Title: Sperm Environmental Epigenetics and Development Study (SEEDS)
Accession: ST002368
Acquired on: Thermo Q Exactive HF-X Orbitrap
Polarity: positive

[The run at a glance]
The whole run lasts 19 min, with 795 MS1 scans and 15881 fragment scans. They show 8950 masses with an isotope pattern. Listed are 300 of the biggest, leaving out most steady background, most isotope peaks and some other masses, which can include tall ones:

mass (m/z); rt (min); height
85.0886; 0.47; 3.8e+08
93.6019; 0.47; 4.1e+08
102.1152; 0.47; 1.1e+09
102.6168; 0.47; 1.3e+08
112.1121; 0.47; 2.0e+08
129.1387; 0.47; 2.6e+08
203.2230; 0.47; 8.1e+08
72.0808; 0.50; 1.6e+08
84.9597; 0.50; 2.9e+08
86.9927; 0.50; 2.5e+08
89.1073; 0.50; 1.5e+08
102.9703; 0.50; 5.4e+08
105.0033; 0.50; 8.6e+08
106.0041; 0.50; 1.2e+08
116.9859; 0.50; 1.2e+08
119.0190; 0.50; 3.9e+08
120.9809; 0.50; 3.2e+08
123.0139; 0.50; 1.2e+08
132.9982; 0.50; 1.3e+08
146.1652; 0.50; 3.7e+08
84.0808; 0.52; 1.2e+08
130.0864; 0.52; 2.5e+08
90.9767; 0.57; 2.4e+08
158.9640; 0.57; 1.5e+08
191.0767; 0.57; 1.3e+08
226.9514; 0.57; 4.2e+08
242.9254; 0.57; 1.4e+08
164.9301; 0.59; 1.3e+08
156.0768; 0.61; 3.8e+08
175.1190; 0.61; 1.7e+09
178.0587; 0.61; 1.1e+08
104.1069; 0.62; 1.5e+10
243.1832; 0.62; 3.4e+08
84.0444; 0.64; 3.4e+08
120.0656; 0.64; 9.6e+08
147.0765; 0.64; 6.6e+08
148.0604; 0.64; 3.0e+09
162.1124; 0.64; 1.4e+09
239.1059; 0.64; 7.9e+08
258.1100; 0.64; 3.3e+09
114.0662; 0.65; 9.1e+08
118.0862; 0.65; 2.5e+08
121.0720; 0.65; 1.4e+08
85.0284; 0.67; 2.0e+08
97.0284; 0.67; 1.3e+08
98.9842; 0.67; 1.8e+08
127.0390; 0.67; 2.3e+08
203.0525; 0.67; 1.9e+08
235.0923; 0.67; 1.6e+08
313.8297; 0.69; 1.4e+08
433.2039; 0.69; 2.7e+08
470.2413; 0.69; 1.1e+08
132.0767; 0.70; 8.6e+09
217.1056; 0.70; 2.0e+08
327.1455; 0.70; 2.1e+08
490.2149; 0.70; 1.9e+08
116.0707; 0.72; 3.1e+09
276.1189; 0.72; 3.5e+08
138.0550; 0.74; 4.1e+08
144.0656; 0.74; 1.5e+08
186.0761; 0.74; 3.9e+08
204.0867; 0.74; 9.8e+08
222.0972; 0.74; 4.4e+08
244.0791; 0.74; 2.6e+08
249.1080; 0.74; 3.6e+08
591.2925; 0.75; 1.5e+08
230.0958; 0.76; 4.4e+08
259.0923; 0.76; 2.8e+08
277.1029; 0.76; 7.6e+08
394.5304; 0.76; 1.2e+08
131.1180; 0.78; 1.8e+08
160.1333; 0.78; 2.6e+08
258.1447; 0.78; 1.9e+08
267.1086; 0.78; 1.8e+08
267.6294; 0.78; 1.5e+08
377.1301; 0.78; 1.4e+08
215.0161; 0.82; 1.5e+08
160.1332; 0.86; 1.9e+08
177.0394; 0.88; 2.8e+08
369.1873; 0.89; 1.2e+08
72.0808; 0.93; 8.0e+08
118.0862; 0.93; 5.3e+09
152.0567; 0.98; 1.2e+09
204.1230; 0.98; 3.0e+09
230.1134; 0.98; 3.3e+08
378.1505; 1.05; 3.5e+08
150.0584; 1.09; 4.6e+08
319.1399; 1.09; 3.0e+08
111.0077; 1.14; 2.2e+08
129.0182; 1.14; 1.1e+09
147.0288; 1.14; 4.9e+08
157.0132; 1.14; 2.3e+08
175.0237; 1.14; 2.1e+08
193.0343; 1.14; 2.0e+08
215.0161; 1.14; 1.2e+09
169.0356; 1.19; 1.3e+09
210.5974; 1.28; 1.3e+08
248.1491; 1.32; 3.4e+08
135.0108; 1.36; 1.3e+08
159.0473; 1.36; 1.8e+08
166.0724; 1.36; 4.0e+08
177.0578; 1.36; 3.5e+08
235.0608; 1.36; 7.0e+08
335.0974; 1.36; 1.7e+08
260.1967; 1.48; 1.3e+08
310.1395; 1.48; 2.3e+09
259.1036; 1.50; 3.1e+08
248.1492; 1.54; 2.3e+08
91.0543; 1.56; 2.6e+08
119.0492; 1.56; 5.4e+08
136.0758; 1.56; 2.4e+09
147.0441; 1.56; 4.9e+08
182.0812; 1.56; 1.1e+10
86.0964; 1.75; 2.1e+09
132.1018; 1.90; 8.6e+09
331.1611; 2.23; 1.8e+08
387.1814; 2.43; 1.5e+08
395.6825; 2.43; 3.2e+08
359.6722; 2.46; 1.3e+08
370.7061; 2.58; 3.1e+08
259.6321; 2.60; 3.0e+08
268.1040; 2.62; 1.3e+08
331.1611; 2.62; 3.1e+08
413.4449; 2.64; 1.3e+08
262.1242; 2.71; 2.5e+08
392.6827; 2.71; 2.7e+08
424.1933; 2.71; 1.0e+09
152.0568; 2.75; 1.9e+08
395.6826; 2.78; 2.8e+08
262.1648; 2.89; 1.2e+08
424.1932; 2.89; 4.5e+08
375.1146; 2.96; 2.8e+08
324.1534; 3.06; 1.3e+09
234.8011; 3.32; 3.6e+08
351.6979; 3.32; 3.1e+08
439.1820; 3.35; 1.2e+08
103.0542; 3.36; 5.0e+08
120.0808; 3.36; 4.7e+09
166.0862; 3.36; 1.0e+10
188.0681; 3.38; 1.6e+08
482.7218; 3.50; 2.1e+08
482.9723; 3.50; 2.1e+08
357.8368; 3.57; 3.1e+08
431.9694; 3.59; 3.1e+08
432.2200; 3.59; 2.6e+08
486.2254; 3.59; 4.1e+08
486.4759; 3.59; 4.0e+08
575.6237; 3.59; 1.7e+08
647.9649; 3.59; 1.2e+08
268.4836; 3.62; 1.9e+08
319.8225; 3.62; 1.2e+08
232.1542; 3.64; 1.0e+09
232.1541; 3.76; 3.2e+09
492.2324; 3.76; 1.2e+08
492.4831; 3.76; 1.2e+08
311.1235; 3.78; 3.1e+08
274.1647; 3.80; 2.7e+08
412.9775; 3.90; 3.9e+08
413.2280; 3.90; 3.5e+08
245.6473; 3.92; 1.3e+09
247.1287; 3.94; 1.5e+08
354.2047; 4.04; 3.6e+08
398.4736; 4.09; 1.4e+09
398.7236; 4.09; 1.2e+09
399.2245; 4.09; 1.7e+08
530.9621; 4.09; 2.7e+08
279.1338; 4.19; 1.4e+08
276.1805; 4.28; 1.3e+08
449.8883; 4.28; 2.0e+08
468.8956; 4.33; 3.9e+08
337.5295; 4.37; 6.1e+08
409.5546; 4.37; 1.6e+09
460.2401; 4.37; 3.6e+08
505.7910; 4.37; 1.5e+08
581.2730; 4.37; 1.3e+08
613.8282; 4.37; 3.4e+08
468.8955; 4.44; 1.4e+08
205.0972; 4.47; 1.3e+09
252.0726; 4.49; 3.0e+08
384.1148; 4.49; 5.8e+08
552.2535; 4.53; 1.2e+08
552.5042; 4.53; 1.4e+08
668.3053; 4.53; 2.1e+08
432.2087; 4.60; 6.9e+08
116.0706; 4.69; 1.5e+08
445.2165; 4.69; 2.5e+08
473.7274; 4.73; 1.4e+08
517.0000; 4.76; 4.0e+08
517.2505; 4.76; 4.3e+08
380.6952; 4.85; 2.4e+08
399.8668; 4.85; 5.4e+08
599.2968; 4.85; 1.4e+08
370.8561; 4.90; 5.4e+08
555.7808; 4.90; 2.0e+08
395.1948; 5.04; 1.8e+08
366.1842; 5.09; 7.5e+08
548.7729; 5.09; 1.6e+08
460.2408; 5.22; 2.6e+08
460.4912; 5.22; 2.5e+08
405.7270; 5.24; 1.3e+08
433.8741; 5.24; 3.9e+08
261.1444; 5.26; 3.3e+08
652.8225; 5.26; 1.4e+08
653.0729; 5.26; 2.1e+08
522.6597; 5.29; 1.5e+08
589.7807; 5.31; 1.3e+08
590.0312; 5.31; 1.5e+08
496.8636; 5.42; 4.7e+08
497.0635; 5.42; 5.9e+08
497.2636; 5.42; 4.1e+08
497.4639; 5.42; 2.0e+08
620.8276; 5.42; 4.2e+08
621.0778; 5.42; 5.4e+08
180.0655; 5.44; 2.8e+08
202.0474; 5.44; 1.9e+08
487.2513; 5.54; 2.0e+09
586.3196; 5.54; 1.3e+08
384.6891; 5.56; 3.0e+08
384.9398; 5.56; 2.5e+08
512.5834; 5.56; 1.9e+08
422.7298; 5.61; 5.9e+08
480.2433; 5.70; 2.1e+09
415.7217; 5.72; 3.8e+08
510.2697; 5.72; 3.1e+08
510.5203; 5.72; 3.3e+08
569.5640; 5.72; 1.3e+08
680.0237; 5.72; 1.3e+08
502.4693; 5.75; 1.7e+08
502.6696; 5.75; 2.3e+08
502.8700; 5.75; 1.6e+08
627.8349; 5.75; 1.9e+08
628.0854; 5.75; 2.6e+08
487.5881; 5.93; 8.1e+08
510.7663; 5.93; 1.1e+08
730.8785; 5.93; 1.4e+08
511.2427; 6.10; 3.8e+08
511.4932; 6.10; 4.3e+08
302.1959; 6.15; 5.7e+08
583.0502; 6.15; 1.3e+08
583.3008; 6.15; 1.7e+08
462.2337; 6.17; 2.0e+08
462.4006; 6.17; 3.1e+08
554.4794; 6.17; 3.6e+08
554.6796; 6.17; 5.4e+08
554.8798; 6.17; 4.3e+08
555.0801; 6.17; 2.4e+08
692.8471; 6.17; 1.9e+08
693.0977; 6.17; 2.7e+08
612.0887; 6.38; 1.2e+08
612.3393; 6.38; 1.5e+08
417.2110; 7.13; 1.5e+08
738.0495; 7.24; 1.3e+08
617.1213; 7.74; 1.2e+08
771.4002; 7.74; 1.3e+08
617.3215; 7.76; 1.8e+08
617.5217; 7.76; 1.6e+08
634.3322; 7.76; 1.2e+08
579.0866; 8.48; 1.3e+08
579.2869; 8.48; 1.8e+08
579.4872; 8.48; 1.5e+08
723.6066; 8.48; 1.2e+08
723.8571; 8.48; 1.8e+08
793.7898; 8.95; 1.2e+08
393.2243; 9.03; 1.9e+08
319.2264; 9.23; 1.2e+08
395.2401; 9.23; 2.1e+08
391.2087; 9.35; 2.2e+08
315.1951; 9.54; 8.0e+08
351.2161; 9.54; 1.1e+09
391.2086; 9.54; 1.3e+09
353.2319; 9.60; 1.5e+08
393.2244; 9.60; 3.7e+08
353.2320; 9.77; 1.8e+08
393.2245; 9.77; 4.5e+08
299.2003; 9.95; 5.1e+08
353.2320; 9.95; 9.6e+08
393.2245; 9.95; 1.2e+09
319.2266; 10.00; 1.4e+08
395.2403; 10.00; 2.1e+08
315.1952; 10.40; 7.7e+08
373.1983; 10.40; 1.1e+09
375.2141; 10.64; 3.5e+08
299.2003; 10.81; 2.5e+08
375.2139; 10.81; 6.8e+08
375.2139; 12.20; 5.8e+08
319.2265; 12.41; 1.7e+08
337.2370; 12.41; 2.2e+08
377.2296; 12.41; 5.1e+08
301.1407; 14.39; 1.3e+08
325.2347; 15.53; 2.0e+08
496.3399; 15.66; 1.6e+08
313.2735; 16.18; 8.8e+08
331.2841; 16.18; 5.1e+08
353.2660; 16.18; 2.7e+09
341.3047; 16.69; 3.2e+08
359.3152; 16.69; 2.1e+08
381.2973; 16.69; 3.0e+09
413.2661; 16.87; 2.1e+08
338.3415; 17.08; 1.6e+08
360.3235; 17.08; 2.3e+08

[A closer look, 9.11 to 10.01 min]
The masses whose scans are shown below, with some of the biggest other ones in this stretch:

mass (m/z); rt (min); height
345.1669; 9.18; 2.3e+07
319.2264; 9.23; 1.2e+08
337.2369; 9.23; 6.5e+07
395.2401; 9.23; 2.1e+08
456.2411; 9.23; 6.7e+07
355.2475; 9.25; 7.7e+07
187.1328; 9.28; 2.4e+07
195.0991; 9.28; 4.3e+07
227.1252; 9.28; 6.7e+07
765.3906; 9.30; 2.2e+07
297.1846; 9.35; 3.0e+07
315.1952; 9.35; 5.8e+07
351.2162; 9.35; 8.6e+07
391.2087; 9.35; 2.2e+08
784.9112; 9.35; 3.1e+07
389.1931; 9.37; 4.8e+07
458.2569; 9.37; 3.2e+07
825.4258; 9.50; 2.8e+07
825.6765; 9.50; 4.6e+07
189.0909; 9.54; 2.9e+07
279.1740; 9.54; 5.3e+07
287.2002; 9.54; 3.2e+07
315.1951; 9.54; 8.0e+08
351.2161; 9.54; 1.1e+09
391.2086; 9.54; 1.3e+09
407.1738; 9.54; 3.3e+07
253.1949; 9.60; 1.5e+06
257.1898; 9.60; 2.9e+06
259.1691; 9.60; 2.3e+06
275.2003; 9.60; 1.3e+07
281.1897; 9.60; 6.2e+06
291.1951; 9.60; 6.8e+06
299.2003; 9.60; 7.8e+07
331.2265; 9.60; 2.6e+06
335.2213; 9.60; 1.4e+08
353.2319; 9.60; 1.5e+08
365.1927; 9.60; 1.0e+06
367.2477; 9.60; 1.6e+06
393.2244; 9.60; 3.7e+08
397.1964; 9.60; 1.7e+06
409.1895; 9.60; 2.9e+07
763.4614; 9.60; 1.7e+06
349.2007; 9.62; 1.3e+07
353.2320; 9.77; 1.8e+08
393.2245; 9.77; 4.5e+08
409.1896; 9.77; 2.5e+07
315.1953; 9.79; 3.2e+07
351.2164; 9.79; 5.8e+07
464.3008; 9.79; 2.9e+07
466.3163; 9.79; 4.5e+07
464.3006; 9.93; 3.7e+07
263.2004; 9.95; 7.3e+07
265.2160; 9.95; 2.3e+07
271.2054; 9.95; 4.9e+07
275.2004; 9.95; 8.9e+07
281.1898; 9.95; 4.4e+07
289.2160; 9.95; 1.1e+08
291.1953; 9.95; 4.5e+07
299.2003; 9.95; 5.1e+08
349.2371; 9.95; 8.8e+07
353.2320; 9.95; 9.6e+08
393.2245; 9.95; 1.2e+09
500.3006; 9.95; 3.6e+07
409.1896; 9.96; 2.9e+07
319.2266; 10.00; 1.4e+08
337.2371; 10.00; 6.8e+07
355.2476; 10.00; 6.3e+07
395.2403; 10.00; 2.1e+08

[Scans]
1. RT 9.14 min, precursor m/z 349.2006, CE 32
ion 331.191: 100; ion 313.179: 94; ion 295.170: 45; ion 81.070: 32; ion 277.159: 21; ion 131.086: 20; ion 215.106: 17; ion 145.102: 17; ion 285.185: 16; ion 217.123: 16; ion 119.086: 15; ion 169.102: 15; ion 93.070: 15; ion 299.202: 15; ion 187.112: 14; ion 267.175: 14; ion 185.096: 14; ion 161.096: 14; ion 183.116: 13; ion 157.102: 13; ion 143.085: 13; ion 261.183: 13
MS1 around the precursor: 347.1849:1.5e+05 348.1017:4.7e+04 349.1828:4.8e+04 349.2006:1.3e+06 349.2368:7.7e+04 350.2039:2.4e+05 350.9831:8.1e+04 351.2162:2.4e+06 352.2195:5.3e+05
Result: Composition C20H29O5+; not identified further. Confidence 1.00.
Annotated peaks: 81.070 = C6H9+; 93.070 = C7H9+; 119.086 = C9H11+; 131.086 = C10H11+; 143.085 = C11H11+; 145.102 = C11H13+; 157.102 = C12H13+ (loss of C8H16O5); 161.096 = C11H13O+ (loss of C9H16O4); 169.102 = C13H13+ (loss of C7H16O5); 185.096 = C13H13O+ (loss of C7H16O4); 187.112 = C13H15O+ (loss of C7H14O4); 215.106 = C14H15O2+ (loss of C6H14O3); 217.123 = C14H17O2+ (loss of C6H12O3); 267.175 = C19H23O+; 277.159 = C20H21O+; 285.185 = C19H25O2+ (loss of CH2O2 + H2O); 295.170 = C20H23O2+ (loss of 3 H2O); 313.179 = C20H25O3+ (loss of 2 H2O); 331.191 = C20H27O4+ (loss of H2O)

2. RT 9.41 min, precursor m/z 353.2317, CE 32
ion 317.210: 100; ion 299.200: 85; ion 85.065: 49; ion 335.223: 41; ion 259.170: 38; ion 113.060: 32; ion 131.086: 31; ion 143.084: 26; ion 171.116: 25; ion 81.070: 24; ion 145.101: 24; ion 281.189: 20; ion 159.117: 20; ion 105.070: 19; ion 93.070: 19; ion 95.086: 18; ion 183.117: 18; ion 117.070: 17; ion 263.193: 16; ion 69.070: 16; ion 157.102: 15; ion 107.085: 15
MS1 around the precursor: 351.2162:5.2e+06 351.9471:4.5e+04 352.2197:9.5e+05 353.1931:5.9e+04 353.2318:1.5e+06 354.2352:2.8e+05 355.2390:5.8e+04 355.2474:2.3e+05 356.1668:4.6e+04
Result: Composition C20H33O5+; not identified further. Confidence 1.00.
Annotated peaks: 69.070 = C5H9+; 81.070 = C6H9+; 85.065 = C5H9O+; 93.070 = C7H9+; 95.086 = C7H11+; 105.070 = C8H9+; 107.085 = C8H11+; 113.060 = C6H9O2+; 117.070 = C9H9+; 131.086 = C10H11+; 145.101 = C11H13+; 159.117 = C12H15+ (loss of C8H18O5); 171.116 = C13H15+; 183.117 = C14H15+; 259.170 = C17H23O2+; 317.210 = C20H29O3+ (loss of 2 H2O); 335.223 = C20H31O4+ (loss of H2O)
Candidates, with the chance of each: PGI2, CCCCCC(O)C=CC1C(O)CC2OC(=CCCCC(=O)O)CC21 as [M+H]+: 0.07; PGF3alpha (LMFA03010138), CCC=CCC(O)C=CC1C(O)CC(O)C1CC=CCCCC(=O)O as [M+H]+: 0.04; 20-hydroxy-PGF2alpha (LMFA03010029), O=C(O)CCCC=CCC1C(O)CC(O)C1C=CC(O)CCCCCO as [M+H-H2O]+: 0.04; not listed: 0.85

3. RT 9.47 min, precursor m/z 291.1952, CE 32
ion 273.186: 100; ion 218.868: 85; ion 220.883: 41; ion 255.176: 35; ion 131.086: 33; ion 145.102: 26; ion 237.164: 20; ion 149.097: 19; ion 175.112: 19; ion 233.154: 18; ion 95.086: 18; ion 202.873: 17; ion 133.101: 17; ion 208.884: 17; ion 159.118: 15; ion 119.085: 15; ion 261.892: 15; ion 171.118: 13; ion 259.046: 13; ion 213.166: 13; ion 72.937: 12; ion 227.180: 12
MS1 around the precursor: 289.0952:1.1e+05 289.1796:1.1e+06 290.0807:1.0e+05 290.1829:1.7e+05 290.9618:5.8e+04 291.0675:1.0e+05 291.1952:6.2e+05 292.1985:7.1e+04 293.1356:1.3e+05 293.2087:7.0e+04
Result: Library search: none. No formula scored well. Mass differences fit H2O to 273.186, 3 H2O to 237.164, CH2O2 + H2O to 227.180. Small ions: 149.097 C10H13O+, 145.102 C11H13+, 133.101 C10H13+, 119.085 C9H11+, 95.086 C7H11+.

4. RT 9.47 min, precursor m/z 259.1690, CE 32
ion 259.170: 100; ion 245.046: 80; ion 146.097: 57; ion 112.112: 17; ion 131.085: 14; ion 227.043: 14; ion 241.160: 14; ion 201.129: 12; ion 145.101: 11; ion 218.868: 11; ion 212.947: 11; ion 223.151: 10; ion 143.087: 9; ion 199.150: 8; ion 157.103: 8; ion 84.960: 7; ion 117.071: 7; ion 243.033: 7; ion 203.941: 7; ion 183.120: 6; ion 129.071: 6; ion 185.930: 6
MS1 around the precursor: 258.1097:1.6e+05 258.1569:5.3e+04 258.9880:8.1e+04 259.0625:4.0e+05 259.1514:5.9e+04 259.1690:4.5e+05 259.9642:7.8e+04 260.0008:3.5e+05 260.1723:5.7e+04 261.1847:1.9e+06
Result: Comes out with scan 2, which has this ion among its fragments, so it may be a piece broken off in the ion source. Without that clue: Composition C17H23O2+; not identified further. This scan alone may not settle the call. Some main peaks are unassigned, so the spectrum may be mixed. The spectrum may be mixed.

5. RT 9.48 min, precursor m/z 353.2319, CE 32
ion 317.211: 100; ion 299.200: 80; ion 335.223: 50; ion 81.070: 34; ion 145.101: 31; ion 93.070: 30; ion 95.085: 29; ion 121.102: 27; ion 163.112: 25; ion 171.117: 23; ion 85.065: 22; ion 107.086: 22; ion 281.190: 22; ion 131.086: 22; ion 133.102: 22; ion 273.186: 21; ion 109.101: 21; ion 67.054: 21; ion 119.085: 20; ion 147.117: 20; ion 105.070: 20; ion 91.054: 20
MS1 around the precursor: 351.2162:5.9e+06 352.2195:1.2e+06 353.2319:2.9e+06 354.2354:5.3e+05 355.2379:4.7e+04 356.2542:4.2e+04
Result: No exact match. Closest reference: FA 18:2;O3 ([M+H-H2O]+ 311.2217), shifted by +42.0106 (+C2H2O). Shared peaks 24, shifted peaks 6. That gives C20H33O5+. The link is tentative.
Annotated peaks: 67.054 = C5H7+; 81.070 = C6H9+; 91.054 = C7H7+; 93.070 = C7H9+; 95.085 = C7H11+; 105.070 = C8H9+; 107.086 = C8H11+; 109.101 = C8H13+; 119.085 = C9H11+; 121.102 = C9H13+; 131.086 = C10H11+; 133.102 = C10H13+; 145.101 = C11H13+; 147.117 = C11H15+; 163.112 = C11H15O+ (loss of C9H18O4); 171.117 = C13H15+; 281.190 = C20H25O+; 299.200 = C20H27O2+ (loss of 3 H2O); 317.211 = C20H29O3+ (loss of 2 H2O); 335.223 = C20H31O4+ (loss of H2O)

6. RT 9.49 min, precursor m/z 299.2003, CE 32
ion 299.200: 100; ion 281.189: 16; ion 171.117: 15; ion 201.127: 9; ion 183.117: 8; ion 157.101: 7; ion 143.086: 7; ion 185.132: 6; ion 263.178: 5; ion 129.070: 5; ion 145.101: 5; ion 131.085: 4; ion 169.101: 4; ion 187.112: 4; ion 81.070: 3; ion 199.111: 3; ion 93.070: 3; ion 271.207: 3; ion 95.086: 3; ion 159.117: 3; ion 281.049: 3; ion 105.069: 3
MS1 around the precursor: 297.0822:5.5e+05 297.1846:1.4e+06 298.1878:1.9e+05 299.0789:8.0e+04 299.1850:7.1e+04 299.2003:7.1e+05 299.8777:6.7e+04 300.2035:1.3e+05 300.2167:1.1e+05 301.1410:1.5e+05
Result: Composition C20H27O2+; not identified further. Confidence 1.00.
Annotated peaks: 81.070 = C6H9+; 93.070 = C7H9+; 95.086 = C7H11+; 105.069 = C8H9+ (loss of C12H18O2); 129.070 = C10H9+ (loss of C10H18O2); 131.085 = C10H11+ (loss of C10H16O2); 143.086 = C11H11+ (loss of C9H16O2); 145.101 = C11H13+ (loss of C9H14O2); 157.101 = C12H13+ (loss of C8H14O2); 159.117 = C12H15+ (loss of C8H12O2); 169.101 = C13H13+ (loss of C7H14O2); 171.117 = C13H15+ (loss of C7H12O2); 183.117 = C14H15+ (loss of C6H12O2); 185.132 = C14H17+ (loss of C6H10O2); 187.112 = C13H15O+ (loss of C7H12O); 201.127 = C14H17O+ (loss of C6H10O); 271.207 = C19H27O+ (loss of CO); 299.200 = precursor
Candidates for C20H30O4 [M+H-2H2O]+, with the chance of each: Prostaglandin J2, CCCCCC(O)C=CC1C(=O)C=CC1CC=CCCCC(=O)O: 0.12; not listed: 0.88

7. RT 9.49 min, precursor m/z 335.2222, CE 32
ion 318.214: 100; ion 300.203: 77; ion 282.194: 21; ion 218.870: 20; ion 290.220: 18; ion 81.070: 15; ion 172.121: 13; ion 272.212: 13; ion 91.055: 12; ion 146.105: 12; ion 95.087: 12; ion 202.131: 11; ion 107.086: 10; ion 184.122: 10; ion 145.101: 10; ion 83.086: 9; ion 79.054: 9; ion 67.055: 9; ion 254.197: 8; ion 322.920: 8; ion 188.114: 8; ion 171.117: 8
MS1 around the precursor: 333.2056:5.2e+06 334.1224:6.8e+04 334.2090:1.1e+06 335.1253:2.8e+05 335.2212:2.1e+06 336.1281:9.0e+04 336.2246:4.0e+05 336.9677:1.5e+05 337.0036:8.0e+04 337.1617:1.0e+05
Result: Composition C20H31O4+; not identified further. This scan alone may not settle the call. Some main peaks are unassigned, so the spectrum may be mixed.

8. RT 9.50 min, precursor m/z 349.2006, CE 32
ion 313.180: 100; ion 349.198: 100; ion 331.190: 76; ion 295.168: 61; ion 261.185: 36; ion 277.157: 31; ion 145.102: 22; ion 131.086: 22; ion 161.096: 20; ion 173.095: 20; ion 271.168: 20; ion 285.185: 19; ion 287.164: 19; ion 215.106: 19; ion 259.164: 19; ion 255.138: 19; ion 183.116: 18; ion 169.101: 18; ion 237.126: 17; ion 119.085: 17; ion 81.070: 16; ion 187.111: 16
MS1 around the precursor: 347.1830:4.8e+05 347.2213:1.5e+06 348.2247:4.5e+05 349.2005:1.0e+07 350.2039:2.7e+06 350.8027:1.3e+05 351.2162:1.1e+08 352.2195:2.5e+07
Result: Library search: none. No formula scored well. Mass differences fit H2O to 331.190, 2 H2O to 313.180, 3 H2O to 295.168, CH2O2 + H2O to 285.185. Small ions: 169.101 C13H13+, 131.086 C10H11+, 119.085 C9H11+, 81.070 C6H9+.

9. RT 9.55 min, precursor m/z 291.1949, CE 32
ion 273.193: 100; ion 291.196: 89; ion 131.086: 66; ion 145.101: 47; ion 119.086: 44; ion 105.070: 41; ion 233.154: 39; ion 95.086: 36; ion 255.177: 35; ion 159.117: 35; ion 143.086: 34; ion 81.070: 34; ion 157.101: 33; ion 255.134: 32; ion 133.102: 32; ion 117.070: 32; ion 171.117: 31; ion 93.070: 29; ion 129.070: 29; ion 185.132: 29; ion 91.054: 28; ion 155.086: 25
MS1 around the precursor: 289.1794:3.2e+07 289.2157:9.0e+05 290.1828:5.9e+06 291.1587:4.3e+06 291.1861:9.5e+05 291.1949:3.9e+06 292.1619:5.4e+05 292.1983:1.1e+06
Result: Tentative composition C18H27O3+. Confidence 0.78. The spectrum may be mixed.
Annotated peaks: 81.070 = C6H9+; 91.054 = C7H7+; 93.070 = C7H9+ (loss of C11H18O3); 95.086 = C7H11+ (loss of C11H16O3); 105.070 = C8H9+ (loss of C10H18O3); 117.070 = C9H9+ (loss of C9H18O3); 119.086 = C9H11+ (loss of C9H16O3); 129.070 = C10H9+ (loss of C8H18O3); 131.086 = C10H11+ (loss of C8H16O3); 133.102 = C10H13+ (loss of C8H14O3); 143.086 = C11H11+ (loss of C7H16O3); 145.101 = C11H13+ (loss of C7H14O3); 155.086 = C12H11+; 157.101 = C12H13+ (loss of C6H14O3); 159.117 = C12H15+ (loss of C6H12O3); 171.117 = C13H15+ (loss of C5H12O3); 185.132 = C14H17+ (loss of C4H10O3); 233.154 = C15H21O2+ (loss of C3H6O); 291.196 = precursor

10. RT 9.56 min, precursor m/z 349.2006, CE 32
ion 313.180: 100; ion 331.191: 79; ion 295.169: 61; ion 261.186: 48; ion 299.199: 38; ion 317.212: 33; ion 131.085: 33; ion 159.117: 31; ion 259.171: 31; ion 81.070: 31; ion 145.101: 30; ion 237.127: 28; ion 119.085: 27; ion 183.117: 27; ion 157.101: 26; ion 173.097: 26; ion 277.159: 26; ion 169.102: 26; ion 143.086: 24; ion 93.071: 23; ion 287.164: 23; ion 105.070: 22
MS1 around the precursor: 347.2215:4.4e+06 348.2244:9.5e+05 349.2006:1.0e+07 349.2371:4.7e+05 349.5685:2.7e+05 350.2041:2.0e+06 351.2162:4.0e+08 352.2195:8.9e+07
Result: Level 3: related to the [M+H-H2O]+ ion of Prostaglandin E2, CCCCCC(O)C=CC1C(O)CC(=O)C1CC=CCCCC(=O)O, with +O -H2 (+13.9793 Da). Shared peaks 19, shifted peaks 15. Ion formula C20H29O5+. The link is tentative.
Annotated peaks: 81.070 = C6H9+; 93.071 = C7H9+; 105.070 = C8H9+; 119.085 = C9H11+; 131.085 = C10H11+; 145.101 = C11H13+; 157.101 = C12H13+ (loss of C8H16O5); 159.117 = C12H15+ (loss of C8H14O5); 169.102 = C13H13+ (loss of C7H16O5); 173.097 = C12H13O+ (loss of C8H16O4); 183.117 = C14H15+ (loss of C6H14O5); 261.186 = C17H25O2+ (loss of C3H4O3); 287.164 = C18H23O3+ (loss of C2H6O2); 295.169 = C20H23O2+ (loss of 3 H2O); 313.180 = C20H25O3+ (loss of 2 H2O); 331.191 = C20H27O4+ (loss of H2O)

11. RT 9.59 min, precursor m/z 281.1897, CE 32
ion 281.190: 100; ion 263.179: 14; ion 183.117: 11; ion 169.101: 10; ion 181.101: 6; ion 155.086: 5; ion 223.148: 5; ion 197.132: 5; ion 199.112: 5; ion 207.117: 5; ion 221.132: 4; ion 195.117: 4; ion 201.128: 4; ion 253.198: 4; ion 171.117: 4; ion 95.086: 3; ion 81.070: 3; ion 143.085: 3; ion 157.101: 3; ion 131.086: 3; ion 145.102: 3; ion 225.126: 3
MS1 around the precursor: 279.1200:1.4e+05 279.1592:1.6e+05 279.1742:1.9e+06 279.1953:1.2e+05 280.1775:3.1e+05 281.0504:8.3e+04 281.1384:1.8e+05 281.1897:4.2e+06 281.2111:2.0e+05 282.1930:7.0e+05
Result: Composition C20H25O+; not identified further. Confidence 0.99.
Annotated peaks: 81.070 = C6H9+; 95.086 = C7H11+ (loss of C13H14O); 131.086 = C10H11+ (loss of C10H14O); 143.085 = C11H11+ (loss of C9H14O); 145.102 = C11H13+ (loss of C9H12O); 155.086 = C12H11+ (loss of C8H14O); 157.101 = C12H13+ (loss of C8H12O); 169.101 = C13H13+ (loss of C7H12O); 171.117 = C13H15+ (loss of C7H10O); 181.101 = C14H13+ (loss of C6H12O); 183.117 = C14H15+ (loss of C6H10O); 195.117 = C15H15+ (loss of C5H10O); 197.132 = C15H17+ (loss of C5H8O); 199.112 = C14H15O+ (loss of C6H10); 201.128 = C14H17O+ (loss of C6H8); 207.117 = C16H15+ (loss of C4H10O); 221.132 = C17H17+ (loss of C3H8O); 223.148 = C17H19+ (loss of C3H6O); 263.179 = C20H23+ (loss of H2O); 281.190 = precursor

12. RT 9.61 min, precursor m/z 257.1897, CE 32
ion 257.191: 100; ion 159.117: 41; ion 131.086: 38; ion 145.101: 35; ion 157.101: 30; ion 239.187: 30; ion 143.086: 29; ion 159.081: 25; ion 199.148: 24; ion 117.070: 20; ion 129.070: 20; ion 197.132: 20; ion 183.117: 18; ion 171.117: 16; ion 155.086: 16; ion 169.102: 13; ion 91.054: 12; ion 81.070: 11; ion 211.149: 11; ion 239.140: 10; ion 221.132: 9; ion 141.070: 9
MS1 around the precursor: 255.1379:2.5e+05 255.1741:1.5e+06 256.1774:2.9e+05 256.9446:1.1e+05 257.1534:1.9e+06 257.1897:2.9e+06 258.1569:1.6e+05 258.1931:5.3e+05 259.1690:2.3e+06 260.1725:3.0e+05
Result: Tentative composition C18H25O+. Confidence 0.77.
Annotated peaks: 81.070 = C6H9+ (loss of C12H16O); 91.054 = C7H7+ (loss of C11H18O); 117.070 = C9H9+ (loss of C9H16O); 129.070 = C10H9+ (loss of C8H16O); 131.086 = C10H11+ (loss of C8H14O); 141.070 = C11H9+ (loss of C7H16O); 143.086 = C11H11+ (loss of C7H14O); 145.101 = C11H13+ (loss of C7H12O); 155.086 = C12H11+ (loss of C6H14O); 157.101 = C12H13+ (loss of C6H12O); 159.081 = C11H11O+ (loss of C7H14); 159.117 = C12H15+ (loss of C6H10O); 169.102 = C13H13+ (loss of C5H12O); 171.117 = C13H15+ (loss of C5H10O); 183.117 = C14H15+ (loss of C4H10O); 197.132 = C15H17+ (loss of C3H8O); 199.148 = C15H19+ (loss of C3H6O); 211.149 = C16H19+ (loss of C2H6O); 257.191 = precursor

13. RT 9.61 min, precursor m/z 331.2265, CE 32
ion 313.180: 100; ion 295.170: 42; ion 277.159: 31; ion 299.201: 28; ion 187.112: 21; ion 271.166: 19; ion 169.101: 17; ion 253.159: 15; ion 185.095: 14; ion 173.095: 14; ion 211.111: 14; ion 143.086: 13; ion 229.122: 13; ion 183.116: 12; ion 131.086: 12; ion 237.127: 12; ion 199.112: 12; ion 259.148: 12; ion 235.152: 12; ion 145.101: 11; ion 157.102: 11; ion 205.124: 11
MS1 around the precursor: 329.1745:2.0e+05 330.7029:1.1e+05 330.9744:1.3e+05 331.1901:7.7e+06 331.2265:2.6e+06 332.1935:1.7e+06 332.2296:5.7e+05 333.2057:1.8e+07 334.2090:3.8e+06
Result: Composition C21H31O3+; not identified further. This ion alone may not settle the call. The spectrum may be mixed.

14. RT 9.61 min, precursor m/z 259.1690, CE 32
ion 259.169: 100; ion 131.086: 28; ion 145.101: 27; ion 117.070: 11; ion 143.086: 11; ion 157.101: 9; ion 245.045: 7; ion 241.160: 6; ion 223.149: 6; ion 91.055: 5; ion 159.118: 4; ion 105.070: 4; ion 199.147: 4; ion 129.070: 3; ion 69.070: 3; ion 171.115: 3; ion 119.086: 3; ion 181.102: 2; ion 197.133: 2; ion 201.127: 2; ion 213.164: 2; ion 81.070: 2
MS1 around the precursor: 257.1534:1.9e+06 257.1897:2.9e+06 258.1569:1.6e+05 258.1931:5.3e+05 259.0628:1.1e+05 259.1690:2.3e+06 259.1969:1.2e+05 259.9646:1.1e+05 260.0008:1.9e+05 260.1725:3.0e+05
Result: This mass peaks at the same time as that of scan 2, which has this ion among its fragments, so it may be a piece broken off in the ion source. From this scan alone: Composition C17H23O2+; not identified further. Confidence 1.00.
Annotated peaks: 69.070 = C5H9+ (loss of C12H14O2); 81.070 = C6H9+ (loss of C11H14O2); 91.055 = C7H7+ (loss of C10H16O2); 105.070 = C8H9+ (loss of C9H14O2); 117.070 = C9H9+ (loss of C8H14O2); 119.086 = C9H11+ (loss of C8H12O2); 129.070 = C10H9+ (loss of C7H14O2); 131.086 = C10H11+ (loss of C7H12O2); 143.086 = C11H11+ (loss of C6H12O2); 145.101 = C11H13+ (loss of C6H10O2); 157.101 = C12H13+ (loss of C5H10O2); 159.118 = C12H15+ (loss of C5H8O2); 197.133 = C15H17+ (loss of C2H6O2); 201.127 = C14H17O+ (loss of C3H6O); 213.164 = C16H21+ (loss of CH2O2); 223.149 = C17H19+ (loss of 2 H2O); 259.169 = precursor

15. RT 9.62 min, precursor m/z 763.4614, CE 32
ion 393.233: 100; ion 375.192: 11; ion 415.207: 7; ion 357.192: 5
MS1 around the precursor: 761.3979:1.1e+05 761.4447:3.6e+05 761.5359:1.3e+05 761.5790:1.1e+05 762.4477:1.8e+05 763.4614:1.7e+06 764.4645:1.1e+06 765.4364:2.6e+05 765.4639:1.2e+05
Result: Tentative composition C40H68NaO12+. This scan alone may not settle the call. Some main peaks are unassigned, so the spectrum may be mixed.

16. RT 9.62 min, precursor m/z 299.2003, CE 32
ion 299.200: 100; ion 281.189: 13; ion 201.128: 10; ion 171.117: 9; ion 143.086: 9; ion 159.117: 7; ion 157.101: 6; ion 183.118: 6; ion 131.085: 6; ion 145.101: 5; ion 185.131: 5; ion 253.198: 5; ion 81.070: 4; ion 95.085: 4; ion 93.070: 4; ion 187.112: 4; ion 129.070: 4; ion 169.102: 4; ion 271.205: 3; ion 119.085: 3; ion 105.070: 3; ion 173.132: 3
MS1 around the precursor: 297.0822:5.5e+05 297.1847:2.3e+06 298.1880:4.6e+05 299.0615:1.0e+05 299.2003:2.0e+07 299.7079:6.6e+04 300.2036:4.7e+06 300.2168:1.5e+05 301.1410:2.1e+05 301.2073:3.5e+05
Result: Composition C20H27O2+; not identified further. Confidence 1.00.
Annotated peaks: 81.070 = C6H9+; 93.070 = C7H9+; 95.085 = C7H11+; 105.070 = C8H9+ (loss of C12H18O2); 119.085 = C9H11+ (loss of C11H16O2); 129.070 = C10H9+ (loss of C10H18O2); 131.085 = C10H11+ (loss of C10H16O2); 143.086 = C11H11+ (loss of C9H16O2); 145.101 = C11H13+ (loss of C9H14O2); 157.101 = C12H13+ (loss of C8H14O2); 159.117 = C12H15+ (loss of C8H12O2); 169.102 = C13H13+ (loss of C7H14O2); 171.117 = C13H15+ (loss of C7H12O2); 173.132 = C13H17+ (loss of C7H10O2); 183.118 = C14H15+ (loss of C6H12O2); 187.112 = C13H15O+ (loss of C7H12O); 201.128 = C14H17O+ (loss of C6H10O); 281.189 = C20H25O+ (loss of H2O); 299.200 = precursor

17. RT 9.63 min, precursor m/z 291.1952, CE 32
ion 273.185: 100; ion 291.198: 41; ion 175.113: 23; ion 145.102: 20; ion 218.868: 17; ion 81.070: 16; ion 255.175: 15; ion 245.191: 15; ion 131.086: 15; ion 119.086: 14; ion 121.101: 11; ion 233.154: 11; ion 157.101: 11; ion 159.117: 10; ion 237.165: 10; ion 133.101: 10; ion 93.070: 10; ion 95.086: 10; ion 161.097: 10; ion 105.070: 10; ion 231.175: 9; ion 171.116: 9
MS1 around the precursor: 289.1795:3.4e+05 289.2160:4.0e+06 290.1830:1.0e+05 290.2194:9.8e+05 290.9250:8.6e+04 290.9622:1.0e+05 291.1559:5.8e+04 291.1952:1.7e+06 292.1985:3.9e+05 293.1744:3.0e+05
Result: Composition C18H27O3+; not identified further. Confidence 1.00.
Annotated peaks: 81.070 = C6H9+; 93.070 = C7H9+ (loss of C11H18O3); 95.086 = C7H11+ (loss of C11H16O3); 105.070 = C8H9+ (loss of C10H18O3); 119.086 = C9H11+ (loss of C9H16O3); 121.101 = C9H13+ (loss of C9H14O3); 131.086 = C10H11+ (loss of C8H16O3); 133.101 = C10H13+ (loss of C8H14O3); 145.102 = C11H13+ (loss of C7H14O3); 157.101 = C12H13+ (loss of C6H14O3); 159.117 = C12H15+ (loss of C6H12O3); 161.097 = C11H13O+ (loss of C7H14O2); 171.116 = C13H15+ (loss of C5H12O3); 175.113 = C12H15O+ (loss of C6H12O2); 231.175 = C16H23O+ (loss of C2H4O2); 233.154 = C15H21O2+ (loss of C3H6O); 245.191 = C17H25O+ (loss of CH2O2); 255.175 = C18H23O+ (loss of 2 H2O); 273.185 = C18H25O2+ (loss of H2O); 291.198 = precursor
Candidates for C18H26O3 [M+H]+, with the chance of each: Ecklonialactone A, CCC1OC(=O)CCCCC=CCC=CC2C1CC1OC12: 0.19; CCC1OC2C3CC1C2C=CCC=CCCCCC(=O)O3: 0.03; not listed: 0.78

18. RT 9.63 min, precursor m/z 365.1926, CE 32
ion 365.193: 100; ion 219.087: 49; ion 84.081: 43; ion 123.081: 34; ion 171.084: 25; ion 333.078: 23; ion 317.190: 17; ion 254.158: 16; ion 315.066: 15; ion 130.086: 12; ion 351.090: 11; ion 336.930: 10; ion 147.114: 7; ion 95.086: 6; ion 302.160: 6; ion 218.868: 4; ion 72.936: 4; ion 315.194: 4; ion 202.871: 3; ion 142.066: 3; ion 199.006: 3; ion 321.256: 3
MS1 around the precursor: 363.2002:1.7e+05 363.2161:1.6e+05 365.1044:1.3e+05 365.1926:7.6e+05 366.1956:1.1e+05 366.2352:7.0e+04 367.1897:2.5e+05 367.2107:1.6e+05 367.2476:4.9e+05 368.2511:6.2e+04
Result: Ion C16H33N2O3S2+, likely [M+H]+ of C16H32N2O3S2; structure open. Confidence 0.74.
Annotated peaks: 84.081 = C5H10N+; 95.086 = C7H11+; 123.081 = C8H11O+; 130.086 = C6H12NO2+; 171.084 = C9H15OS+ (loss of C7H18N2O2S); 219.087 = C10H19OS2+ (loss of C6H14N2O2); 254.158 = C14H24NOS+; 317.190 = C15H29N2O3S+ (loss of CH4S); 365.193 = precursor
Candidates for C16H32N2O3S2 [M+H]+, with the chance of each: CSCCC(CCCCC(=O)NCCCCC(N)C(=O)O)SC (in silico): 0.18; not listed: 0.82

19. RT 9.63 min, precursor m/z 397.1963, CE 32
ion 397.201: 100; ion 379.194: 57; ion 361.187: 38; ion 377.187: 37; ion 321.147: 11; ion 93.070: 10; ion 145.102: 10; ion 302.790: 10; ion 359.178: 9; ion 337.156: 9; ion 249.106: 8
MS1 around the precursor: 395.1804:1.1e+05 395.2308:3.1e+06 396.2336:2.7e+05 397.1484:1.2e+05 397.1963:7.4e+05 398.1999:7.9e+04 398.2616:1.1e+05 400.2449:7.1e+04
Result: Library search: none. No formula scored well. Small ions: 145.102 C11H13+, 93.070 C7H9+.

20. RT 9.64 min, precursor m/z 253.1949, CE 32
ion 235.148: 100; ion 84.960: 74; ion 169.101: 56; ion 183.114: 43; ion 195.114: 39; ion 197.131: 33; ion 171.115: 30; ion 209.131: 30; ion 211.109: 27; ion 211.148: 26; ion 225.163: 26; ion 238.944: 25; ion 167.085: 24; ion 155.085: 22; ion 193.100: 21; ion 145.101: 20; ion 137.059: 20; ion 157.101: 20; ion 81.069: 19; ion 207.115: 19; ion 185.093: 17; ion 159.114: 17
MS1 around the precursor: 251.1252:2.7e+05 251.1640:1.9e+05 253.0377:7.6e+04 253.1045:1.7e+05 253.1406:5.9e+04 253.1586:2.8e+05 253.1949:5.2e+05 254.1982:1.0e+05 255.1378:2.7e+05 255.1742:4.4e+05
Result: Composition C19H25+; not identified further. This ion alone may not settle the call. The spectrum may be mixed.

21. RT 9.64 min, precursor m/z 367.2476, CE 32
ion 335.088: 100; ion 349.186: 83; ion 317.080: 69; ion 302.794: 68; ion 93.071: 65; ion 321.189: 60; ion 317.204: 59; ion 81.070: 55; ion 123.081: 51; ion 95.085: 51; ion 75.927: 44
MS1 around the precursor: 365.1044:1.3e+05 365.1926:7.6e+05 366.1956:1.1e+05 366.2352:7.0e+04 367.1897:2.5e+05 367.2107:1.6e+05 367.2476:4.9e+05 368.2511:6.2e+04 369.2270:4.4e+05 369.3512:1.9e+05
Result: Tentative composition C21H35O5+. This ion alone may not settle the call.

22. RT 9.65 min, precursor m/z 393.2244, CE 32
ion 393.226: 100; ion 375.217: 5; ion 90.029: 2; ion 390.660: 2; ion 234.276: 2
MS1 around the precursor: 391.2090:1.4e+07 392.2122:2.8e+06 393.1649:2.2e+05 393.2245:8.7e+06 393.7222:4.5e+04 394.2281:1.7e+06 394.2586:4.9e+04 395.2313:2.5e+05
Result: Tentative composition C20H34NaO6+.

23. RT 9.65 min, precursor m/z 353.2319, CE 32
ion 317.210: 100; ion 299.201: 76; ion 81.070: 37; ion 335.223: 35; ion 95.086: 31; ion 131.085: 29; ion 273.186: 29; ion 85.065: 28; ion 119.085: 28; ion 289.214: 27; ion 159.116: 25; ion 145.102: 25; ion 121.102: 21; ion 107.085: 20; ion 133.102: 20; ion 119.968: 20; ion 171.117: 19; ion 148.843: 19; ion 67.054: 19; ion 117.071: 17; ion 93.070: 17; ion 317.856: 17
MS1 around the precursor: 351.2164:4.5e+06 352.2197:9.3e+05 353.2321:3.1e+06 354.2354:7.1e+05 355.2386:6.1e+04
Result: Composition C20H33O5+; not identified further. Confidence 1.00.
Annotated peaks: 67.054 = C5H7+; 81.070 = C6H9+; 85.065 = C5H9O+; 93.070 = C7H9+; 95.086 = C7H11+; 107.085 = C8H11+; 119.085 = C9H11+; 121.102 = C9H13+; 131.085 = C10H11+; 133.102 = C10H13+; 145.102 = C11H13+; 159.116 = C12H15+ (loss of C8H18O5); 171.117 = C13H15+; 273.186 = C18H25O2+; 299.201 = C20H27O2+ (loss of 3 H2O); 335.223 = C20H31O4+ (loss of H2O)
Candidates for C20H32O5 [M+H]+, with the chance of each: 15-keto Prostaglandin E1, CCCCCC(=O)C=CC1C(O)CC(=O)C1CCCCCCC(=O)O: 0.14; 20-hydroxy prostaglandin A1, O=C(O)CCCCCCC1C(=O)C=CC1C=CC(O)CCCCCO: 0.08; not listed: 0.78

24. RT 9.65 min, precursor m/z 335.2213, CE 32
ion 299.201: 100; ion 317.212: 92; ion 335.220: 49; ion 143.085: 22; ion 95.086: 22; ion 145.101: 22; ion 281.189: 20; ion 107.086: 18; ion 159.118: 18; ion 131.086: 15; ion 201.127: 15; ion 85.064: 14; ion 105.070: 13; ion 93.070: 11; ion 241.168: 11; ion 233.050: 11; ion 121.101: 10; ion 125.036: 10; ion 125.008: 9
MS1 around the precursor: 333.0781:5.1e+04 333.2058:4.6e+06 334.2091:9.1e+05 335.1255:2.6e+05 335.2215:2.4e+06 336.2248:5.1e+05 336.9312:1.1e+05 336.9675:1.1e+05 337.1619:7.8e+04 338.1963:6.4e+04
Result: Tentatively bicyclo-PGE2, CCCCC1C(=O)CCC2C(CC=CCCCC(=O)O)C(=O)CC12 or a related isomer (C20H30O4, [M+H]+). Confidence 0.64.
Annotated peaks: 85.064 = C5H9O+; 93.070 = C7H9+; 95.086 = C7H11+; 105.070 = C8H9+; 107.086 = C8H11+; 121.101 = C9H13+; 131.086 = C10H11+; 145.101 = C11H13+ (loss of C9H18O4); 159.118 = C12H15+ (loss of C8H16O4); 201.127 = C14H17O+ (loss of C6H14O3); 299.201 = C20H27O2+ (loss of 2 H2O); 317.212 = C20H29O3+ (loss of H2O); 335.220 = precursor
Candidates, with the chance of each: bicyclo-PGE2, CCCCC1C(=O)CCC2C(CC=CCCCC(=O)O)C(=O)CC12 as [M+H]+: 0.47; CCC=CCC(O)C=CC1C(O)CC(=O)C1CCCCCCC(=O)O as [M+H-H2O]+: 0.11; not listed: 0.42

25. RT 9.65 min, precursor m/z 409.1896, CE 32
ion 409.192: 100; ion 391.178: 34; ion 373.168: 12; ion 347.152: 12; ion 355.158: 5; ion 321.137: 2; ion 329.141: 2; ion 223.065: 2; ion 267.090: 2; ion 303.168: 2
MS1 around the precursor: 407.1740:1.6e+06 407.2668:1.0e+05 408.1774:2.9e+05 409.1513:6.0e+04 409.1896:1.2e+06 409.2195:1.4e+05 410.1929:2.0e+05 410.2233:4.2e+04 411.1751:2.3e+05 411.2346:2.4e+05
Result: Likely metal adduct ion. Confidence 0.63.

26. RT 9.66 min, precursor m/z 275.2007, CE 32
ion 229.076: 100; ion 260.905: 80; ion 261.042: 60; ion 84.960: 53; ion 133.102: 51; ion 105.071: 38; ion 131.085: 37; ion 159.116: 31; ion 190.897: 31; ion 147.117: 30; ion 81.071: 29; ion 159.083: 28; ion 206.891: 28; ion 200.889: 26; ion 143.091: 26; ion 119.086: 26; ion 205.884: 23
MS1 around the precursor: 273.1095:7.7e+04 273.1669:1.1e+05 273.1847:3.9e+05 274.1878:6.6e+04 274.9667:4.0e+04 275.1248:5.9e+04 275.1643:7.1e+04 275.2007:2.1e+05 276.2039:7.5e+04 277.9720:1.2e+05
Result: Composition C18H27O2+; not identified further. This scan alone may not settle the call.

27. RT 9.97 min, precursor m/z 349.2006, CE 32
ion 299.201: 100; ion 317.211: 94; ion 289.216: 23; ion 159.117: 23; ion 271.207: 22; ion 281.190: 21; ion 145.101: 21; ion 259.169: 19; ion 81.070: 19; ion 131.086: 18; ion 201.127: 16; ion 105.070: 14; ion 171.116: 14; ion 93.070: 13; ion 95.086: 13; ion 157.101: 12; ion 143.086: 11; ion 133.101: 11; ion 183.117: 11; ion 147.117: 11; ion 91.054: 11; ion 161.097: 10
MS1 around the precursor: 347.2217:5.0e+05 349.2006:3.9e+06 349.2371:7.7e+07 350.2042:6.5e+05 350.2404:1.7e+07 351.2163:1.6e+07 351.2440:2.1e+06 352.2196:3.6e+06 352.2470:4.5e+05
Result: Composition C20H29O5+; not identified further. Confidence 1.00. The spectrum may be mixed.
Annotated peaks: 81.070 = C6H9+; 91.054 = C7H7+; 93.070 = C7H9+; 95.086 = C7H11+; 105.070 = C8H9+; 131.086 = C10H11+; 133.101 = C10H13+; 143.086 = C11H11+; 145.101 = C11H13+; 147.117 = C11H15+; 157.101 = C12H13+ (loss of C8H16O5); 159.117 = C12H15+ (loss of C8H14O5); 161.097 = C11H13O+ (loss of C9H16O4); 171.116 = C13H15+ (loss of C7H14O5); 183.117 = C14H15+ (loss of C6H14O5); 201.127 = C14H17O+ (loss of C6H12O4); 259.169 = C17H23O2+ (loss of C3H6O3)

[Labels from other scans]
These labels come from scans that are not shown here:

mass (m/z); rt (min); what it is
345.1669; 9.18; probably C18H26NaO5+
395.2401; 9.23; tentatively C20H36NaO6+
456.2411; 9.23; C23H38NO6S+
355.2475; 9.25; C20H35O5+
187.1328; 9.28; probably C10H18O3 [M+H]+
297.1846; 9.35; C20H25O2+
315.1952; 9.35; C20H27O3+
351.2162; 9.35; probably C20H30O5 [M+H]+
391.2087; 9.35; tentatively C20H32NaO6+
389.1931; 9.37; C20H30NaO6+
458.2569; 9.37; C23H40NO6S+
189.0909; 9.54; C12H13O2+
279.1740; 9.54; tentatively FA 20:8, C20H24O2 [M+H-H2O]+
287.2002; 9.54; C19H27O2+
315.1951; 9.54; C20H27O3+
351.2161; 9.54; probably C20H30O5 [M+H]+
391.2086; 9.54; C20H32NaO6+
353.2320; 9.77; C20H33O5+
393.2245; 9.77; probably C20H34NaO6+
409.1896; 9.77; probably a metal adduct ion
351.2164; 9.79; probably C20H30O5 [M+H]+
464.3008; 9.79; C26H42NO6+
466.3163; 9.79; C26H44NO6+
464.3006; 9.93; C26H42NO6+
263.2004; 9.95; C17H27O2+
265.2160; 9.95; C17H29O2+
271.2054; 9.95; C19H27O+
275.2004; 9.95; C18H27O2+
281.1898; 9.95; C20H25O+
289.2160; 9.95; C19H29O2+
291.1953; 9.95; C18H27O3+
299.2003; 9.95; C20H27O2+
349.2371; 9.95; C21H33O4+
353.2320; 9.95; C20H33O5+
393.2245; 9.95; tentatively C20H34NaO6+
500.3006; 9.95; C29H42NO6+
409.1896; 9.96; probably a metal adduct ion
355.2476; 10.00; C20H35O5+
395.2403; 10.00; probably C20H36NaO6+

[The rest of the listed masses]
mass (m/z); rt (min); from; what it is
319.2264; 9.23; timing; probably [M+H-2H2O]+ of the molecule that gives 355.2475 (C20H34O5)
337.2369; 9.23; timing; probably [M+H-H2O]+ of the molecule that gives 355.2475 (C20H34O5)
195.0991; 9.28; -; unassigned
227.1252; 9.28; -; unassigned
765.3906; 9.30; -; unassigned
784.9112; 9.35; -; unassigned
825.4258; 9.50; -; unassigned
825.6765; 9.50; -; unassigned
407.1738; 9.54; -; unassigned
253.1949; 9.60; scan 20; probably C19H25+ (the spectrum may be mixed)
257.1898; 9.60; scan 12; tentatively C18H25O+
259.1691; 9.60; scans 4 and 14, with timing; C17H23O2+, probably an in-source fragment of the molecule that gives 353.2319 (C20H33O5+)
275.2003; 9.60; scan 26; probably C18H27O2+
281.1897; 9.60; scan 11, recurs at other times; C20H25O+ (perhaps background, or a peak's tail)
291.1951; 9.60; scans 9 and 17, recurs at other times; tentatively C18H27O3+ (the spectrum may be mixed) (perhaps background, or a peak's tail)
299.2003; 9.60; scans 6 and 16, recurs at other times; C20H27O2+ (perhaps background, or a peak's tail)
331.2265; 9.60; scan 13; probably C21H31O3+ (the spectrum may be mixed)
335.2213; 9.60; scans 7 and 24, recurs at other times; tentatively bicyclo-PGE2 or an isomer, C20H30O4 [M+H]+ (perhaps background, or a peak's tail)
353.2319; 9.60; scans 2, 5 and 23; C20H33O5+
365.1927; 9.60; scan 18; probably C16H32N2O3S2 [M+H]+
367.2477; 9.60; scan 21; tentatively C21H35O5+
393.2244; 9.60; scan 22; tentatively C20H34NaO6+
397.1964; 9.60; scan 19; unassigned
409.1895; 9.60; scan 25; probably a metal adduct ion
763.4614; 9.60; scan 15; tentatively C40H68NaO12+ (the spectrum may be mixed)
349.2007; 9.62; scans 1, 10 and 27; C20H29O5+
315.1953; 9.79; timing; probably [M+H-2H2O]+ of the molecule that gives 351.2164 (C20H30O5)
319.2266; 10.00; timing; probably [M+H-2H2O]+ of the molecule that gives 355.2476 (C20H34O5)
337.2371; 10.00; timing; probably [M+H-H2O]+ of the molecule that gives 355.2476 (C20H34O5)

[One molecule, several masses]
- At 9.25 min, 3 masses probably come from one molecule, C20H34O5: 355.2475 [M+H]+, 337.2369 [M+H-H2O]+ and 319.2264 [M+H-2H2O]+.
- At 9.79 min, 2 masses probably come from one molecule, C20H30O5: 351.2164 [M+H]+ and 315.1953 [M+H-2H2O]+.
- At 10.00 min, 3 masses probably come from one molecule, C20H34O5: 355.2476 [M+H]+, 337.2371 [M+H-H2O]+ and 319.2266 [M+H-2H2O]+.